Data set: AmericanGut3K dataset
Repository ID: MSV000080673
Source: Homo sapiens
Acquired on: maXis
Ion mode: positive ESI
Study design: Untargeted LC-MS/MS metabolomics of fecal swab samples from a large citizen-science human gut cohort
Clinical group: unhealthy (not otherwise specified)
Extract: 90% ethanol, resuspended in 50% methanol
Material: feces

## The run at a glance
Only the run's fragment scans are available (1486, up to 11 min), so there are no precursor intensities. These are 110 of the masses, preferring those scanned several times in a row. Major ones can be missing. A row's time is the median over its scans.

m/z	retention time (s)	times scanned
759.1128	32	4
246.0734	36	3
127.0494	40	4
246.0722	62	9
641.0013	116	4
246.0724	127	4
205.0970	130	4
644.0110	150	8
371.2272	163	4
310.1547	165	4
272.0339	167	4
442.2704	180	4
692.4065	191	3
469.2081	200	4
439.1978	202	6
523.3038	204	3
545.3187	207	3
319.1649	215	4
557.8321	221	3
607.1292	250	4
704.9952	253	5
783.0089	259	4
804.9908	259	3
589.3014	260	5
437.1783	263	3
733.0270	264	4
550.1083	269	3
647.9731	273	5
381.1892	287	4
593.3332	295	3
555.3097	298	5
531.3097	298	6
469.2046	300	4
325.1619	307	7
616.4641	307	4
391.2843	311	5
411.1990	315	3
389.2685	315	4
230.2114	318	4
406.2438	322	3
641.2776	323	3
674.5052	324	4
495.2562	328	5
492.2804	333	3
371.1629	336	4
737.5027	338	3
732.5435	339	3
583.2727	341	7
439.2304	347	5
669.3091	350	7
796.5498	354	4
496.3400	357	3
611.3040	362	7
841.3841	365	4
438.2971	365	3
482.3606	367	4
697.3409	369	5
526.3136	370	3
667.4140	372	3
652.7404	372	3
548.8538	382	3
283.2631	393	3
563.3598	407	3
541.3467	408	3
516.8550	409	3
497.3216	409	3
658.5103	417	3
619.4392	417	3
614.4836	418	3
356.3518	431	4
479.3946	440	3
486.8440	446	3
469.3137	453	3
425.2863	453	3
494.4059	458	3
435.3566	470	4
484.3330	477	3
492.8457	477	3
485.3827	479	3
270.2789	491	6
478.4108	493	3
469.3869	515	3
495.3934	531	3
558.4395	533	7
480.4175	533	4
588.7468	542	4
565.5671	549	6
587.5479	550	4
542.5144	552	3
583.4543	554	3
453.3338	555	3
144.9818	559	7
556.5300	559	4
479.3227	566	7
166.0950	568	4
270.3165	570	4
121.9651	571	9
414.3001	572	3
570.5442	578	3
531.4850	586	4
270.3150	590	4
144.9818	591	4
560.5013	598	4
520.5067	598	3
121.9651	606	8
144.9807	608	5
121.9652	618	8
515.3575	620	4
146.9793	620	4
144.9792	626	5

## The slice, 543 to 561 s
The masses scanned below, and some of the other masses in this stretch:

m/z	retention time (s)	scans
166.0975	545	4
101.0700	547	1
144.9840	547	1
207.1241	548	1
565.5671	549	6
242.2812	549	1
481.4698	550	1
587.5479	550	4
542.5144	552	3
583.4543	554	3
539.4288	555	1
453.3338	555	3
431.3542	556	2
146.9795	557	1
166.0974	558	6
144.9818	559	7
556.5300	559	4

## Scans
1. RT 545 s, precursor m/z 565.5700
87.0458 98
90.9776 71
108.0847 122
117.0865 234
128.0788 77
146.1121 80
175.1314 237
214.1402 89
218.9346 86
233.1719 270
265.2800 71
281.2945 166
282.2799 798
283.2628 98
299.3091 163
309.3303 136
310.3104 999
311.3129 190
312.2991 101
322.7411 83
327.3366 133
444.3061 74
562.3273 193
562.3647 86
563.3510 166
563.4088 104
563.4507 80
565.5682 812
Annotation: [M+H]+ of C36H72N2O2; probably N-[2-(hexadecanoylamino)ethyl]octadecanamide, CCCCCCCCCCCCCCCCCC(=O)NCCNC(=O)CCCCCCCCCCCCCCC or a near isomer. Estimated probability 0.71. Likely class: Fatty Acyls. A better scan would help confirm this.
Peak assignments:
565.5682 C36H73N2O2+ (precursor)
327.3366 C20H43N2O+
310.3104 C20H40NO+
283.2628 C18H35O2+
282.2799 C18H36NO+
281.2945 C18H37N2+

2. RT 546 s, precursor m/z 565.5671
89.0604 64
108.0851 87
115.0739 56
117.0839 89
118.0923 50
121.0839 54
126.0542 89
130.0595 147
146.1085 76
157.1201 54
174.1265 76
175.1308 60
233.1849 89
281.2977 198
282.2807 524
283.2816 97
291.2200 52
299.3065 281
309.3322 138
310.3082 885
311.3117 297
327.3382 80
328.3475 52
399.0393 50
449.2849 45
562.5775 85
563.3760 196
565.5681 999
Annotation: Tentative composition C36H73N2O2+.

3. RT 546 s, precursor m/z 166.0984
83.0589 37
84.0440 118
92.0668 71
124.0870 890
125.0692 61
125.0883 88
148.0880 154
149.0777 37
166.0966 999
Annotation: Tentative composition C8H12N3O+. A better scan would help confirm this. Estimated probability 0.62.
Peak assignments:
166.0966 C8H12N3O+ (precursor)
124.0870 C6H10N3+ (C2H2O lost)
84.0440 C4H6NO+ (C4H6N2 lost)
Structure candidates for C8H11N3O [M+H]+, most likely first:
CC(=O)Nc1cnc(C)nc1C (in silico), p=4%
N-(2,5-dimethylpyrimidin-4-yl)acetamide, CC(=O)Nc1nc(C)ncc1C (in silico), p=4%
N-(4,6-dimethylpyrimidin-2-yl)acetamide, CC(=O)Nc1nc(C)cc(C)n1, p=3%
1-(4,6-dimethyl-1,3,5-triazin-2-yl)propan-2-one, CC(=O)Cc1nc(C)nc(C)n1, p=3%
none of these, p=86%

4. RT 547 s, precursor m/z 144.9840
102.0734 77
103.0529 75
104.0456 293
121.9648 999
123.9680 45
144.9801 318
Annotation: Tentative composition C5H2N2NaS+. A better scan would help confirm this. Some main peaks are unassigned, so the spectrum may be mixed.

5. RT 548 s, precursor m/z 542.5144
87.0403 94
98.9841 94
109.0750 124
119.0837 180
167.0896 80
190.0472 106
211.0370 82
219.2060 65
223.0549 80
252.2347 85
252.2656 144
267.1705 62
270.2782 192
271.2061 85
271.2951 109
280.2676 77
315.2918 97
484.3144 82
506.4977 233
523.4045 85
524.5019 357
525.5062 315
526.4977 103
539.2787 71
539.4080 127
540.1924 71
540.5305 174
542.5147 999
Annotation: Ion formula C33H68NO4+; adduct and structure open. A better scan would help confirm this.

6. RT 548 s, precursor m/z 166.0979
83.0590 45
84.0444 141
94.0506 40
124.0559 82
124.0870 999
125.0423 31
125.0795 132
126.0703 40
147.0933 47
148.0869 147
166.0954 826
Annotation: Neutral losses: H2O to 148.0869, C2H2O to 124.0870. Formula candidates: C8H12N3O+, score 0.77. If right, neutral C8H11N3O, [M+H]+. If C8H12N3O+: peaks explained: 148.0869 C8H10N3+, 124.0870 C6H10N3+, 84.0444 C4H6NO+. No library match.

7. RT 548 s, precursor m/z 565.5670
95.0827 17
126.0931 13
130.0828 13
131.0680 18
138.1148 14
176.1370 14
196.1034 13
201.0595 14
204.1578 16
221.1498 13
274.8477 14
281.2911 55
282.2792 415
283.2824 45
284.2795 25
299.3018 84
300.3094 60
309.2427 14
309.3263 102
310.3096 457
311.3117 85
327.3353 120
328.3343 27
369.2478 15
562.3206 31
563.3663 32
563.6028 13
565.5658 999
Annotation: [M+H]+ of C36H72N2O2; probably N-[2-(hexadecanoylamino)ethyl]octadecanamide, CCCCCCCCCCCCCCCCCC(=O)NCCNC(=O)CCCCCCCCCCCCCCC or a near isomer. Estimated probability 0.74. Likely class: Fatty Acyls. A better scan would help confirm this.
Peak assignments:
565.5658 C36H73N2O2+ (precursor)
327.3353 C20H43N2O+
310.3096 C20H40NO+
309.3263 C20H41N2+
282.2792 C18H36NO+

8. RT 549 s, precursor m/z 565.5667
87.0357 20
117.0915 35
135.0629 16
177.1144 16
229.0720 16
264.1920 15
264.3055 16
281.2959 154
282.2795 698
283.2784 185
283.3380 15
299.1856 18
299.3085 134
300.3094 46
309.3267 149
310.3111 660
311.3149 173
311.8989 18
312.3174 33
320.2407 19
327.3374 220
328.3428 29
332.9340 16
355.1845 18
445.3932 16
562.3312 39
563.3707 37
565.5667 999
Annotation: [M+H]+ of C36H72N2O2; probably N-[2-(hexadecanoylamino)ethyl]octadecanamide, CCCCCCCCCCCCCCCCCC(=O)NCCNC(=O)CCCCCCCCCCCCCCC or a near isomer. Estimated probability 0.72.
Peak assignments:
565.5667 C36H73N2O2+ (precursor)
327.3374 C20H43N2O+
310.3111 C20H40NO+
309.3267 C20H41N2+
282.2795 C18H36NO+
281.2959 C18H37N2+
117.0915 C6H13O2+

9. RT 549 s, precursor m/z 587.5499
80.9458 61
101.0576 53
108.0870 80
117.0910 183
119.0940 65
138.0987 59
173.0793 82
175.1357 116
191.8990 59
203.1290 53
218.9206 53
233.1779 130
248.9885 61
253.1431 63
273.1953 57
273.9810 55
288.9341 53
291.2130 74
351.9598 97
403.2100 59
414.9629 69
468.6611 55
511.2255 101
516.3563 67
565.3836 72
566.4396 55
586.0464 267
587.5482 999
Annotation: Appears at about the same time as scan 1, and the two masses fit one molecule, C36H72N2O2, as [M+H]+ there and [M+Na]+ here. That would make the ion C36H72N2NaO2+.

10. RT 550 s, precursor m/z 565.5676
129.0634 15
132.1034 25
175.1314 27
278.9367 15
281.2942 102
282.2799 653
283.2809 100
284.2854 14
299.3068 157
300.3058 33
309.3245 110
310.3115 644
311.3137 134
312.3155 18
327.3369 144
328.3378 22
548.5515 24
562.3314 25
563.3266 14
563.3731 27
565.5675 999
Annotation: [M+H]+ of C36H72N2O2; probably N-[2-(hexadecanoylamino)ethyl]octadecanamide, CCCCCCCCCCCCCCCCCC(=O)NCCNC(=O)CCCCCCCCCCCCCCC or a near isomer. Estimated probability 0.72.
Peak assignments:
565.5675 C36H73N2O2+ (precursor)
327.3369 C20H43N2O+
310.3115 C20H40NO+
309.3245 C20H41N2+
299.3068 C18H39N2O+
282.2799 C18H36NO+
281.2942 C18H37N2+

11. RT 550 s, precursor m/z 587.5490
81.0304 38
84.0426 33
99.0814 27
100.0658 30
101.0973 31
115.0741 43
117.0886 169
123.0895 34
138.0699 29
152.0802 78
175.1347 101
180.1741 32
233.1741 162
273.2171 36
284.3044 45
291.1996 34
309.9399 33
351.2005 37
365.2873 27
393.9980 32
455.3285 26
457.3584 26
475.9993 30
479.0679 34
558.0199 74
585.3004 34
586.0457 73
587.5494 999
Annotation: Comes out with scan 1, and the two masses fit one molecule, C36H72N2O2, as [M+H]+ there and [M+Na]+ here. The ion is then C36H72N2NaO2+.

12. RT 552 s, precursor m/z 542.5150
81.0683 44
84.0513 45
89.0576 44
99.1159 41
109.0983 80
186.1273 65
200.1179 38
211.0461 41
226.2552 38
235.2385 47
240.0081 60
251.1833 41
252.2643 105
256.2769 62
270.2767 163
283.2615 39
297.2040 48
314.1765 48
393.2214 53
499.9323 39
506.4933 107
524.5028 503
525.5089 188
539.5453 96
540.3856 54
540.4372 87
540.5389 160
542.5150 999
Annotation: Likely formula C33H67NO4 ([M+H]+, ion C33H68NO4+).

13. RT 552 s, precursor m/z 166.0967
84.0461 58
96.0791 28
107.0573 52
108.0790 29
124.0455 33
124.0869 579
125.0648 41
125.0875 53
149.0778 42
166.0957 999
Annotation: Tentative composition C8H12N3O+. A better scan would help confirm this. Estimated probability 0.73.
Peak assignments:
166.0957 C8H12N3O+ (precursor)
124.0869 C6H10N3+ (C2H2O lost)

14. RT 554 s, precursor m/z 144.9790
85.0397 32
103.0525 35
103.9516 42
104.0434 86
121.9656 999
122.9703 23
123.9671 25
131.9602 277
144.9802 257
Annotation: Likely inorganic or metal-containing ion. Estimated probability 0.80.

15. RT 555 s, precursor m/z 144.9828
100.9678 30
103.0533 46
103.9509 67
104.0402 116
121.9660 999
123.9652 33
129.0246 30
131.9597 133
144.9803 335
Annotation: Likely inorganic or metal-containing ion. Estimated probability 0.80.

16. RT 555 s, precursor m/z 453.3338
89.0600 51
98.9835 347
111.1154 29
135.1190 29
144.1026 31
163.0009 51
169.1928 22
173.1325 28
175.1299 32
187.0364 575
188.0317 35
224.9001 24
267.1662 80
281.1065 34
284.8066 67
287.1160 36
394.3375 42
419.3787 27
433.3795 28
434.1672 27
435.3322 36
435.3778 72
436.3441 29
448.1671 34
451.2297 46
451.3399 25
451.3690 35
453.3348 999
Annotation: Tentative composition C30H45O3+. A better scan would help confirm this.

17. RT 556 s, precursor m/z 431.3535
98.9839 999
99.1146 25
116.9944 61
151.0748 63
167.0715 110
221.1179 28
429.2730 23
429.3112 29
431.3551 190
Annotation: Tentative composition C28H47O3+. A better scan would help confirm this. Some main peaks are unassigned, so the spectrum may be mixed.

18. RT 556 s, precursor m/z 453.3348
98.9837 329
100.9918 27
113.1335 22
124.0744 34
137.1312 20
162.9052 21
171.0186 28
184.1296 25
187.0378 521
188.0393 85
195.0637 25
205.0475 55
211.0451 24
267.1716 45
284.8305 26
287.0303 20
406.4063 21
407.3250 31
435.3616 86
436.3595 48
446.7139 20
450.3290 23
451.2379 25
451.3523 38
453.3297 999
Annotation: Formula candidates: C23H50O6P+, score 0.18. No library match.

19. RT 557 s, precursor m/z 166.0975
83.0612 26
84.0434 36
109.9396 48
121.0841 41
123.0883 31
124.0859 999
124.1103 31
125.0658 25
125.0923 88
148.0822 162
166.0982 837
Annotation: Likely formula C8H11N3O ([M+H]+, ion C8H12N3O+). A better scan would help confirm this. Estimated probability 0.92.
Peak assignments:
166.0982 C8H12N3O+ (precursor)
124.0859 C6H10N3+ (C2H2O lost)
Structure candidates for C8H11N3O [M+H]+, most likely first:
CC(=O)Nc1cnc(C)nc1C (in silico), p=7%
N-(2,5-dimethylpyrimidin-4-yl)acetamide, CC(=O)Nc1nc(C)ncc1C (in silico), p=6%
N-(4,6-dimethylpyrimidin-2-yl)acetamide, CC(=O)Nc1nc(C)cc(C)n1, p=5%
1-(4,6-dimethyl-1,3,5-triazin-2-yl)propan-2-one, CC(=O)Cc1nc(C)nc(C)n1, p=5%
none of these, p=77%

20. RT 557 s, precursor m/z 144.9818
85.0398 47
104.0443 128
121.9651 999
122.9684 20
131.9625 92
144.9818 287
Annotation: Likely inorganic or metal-containing ion. Estimated probability 0.80.

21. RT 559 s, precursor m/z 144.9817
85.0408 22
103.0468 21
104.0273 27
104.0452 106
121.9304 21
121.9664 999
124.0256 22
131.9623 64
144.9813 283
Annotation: Likely inorganic or metal-containing ion. Estimated probability 0.80.

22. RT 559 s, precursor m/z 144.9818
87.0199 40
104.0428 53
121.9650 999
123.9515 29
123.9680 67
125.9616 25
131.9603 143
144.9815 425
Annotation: Likely inorganic or metal-containing ion. Estimated probability 0.80.

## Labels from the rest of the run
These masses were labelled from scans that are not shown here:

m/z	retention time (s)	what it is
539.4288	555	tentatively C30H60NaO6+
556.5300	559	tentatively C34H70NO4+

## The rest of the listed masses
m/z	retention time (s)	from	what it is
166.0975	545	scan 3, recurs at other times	tentatively C8H12N3O+ (perhaps background, or a peak's tail)
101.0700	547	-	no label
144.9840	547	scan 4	tentatively C5H2N2NaS+ (the spectrum may be mixed)
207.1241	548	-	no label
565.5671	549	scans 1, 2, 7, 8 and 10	likely N-[2-(hexadecanoylamino)ethyl]octadecanamide or an isomer, C36H72N2O2 [M+H]+, usually a lab contaminant
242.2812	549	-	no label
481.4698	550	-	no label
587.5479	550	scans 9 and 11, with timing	probably [M+Na]+ of the molecule that gives 565.5671 (likely N-[2-(hexadecanoylamino)ethyl]octadecanamide or an isomer), usually a lab contaminant
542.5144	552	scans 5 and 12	probably C33H67NO4 [M+H]+
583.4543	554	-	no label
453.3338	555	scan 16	tentatively C30H45O3+
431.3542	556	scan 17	tentatively C28H47O3+ (the spectrum may be mixed)
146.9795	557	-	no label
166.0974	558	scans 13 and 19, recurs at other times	probably C8H11N3O [M+H]+ (perhaps background, or a peak's tail)
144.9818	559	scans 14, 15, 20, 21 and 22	probably an inorganic or metal-containing ion

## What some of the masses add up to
- At 549 s, 2 masses probably come from one molecule, likely N-[2-(hexadecanoylamino)ethyl]octadecanamide or an isomer (C36H72N2O2), usually a lab contaminant: 565.5671 [M+H]+ and 587.5479 [M+Na]+.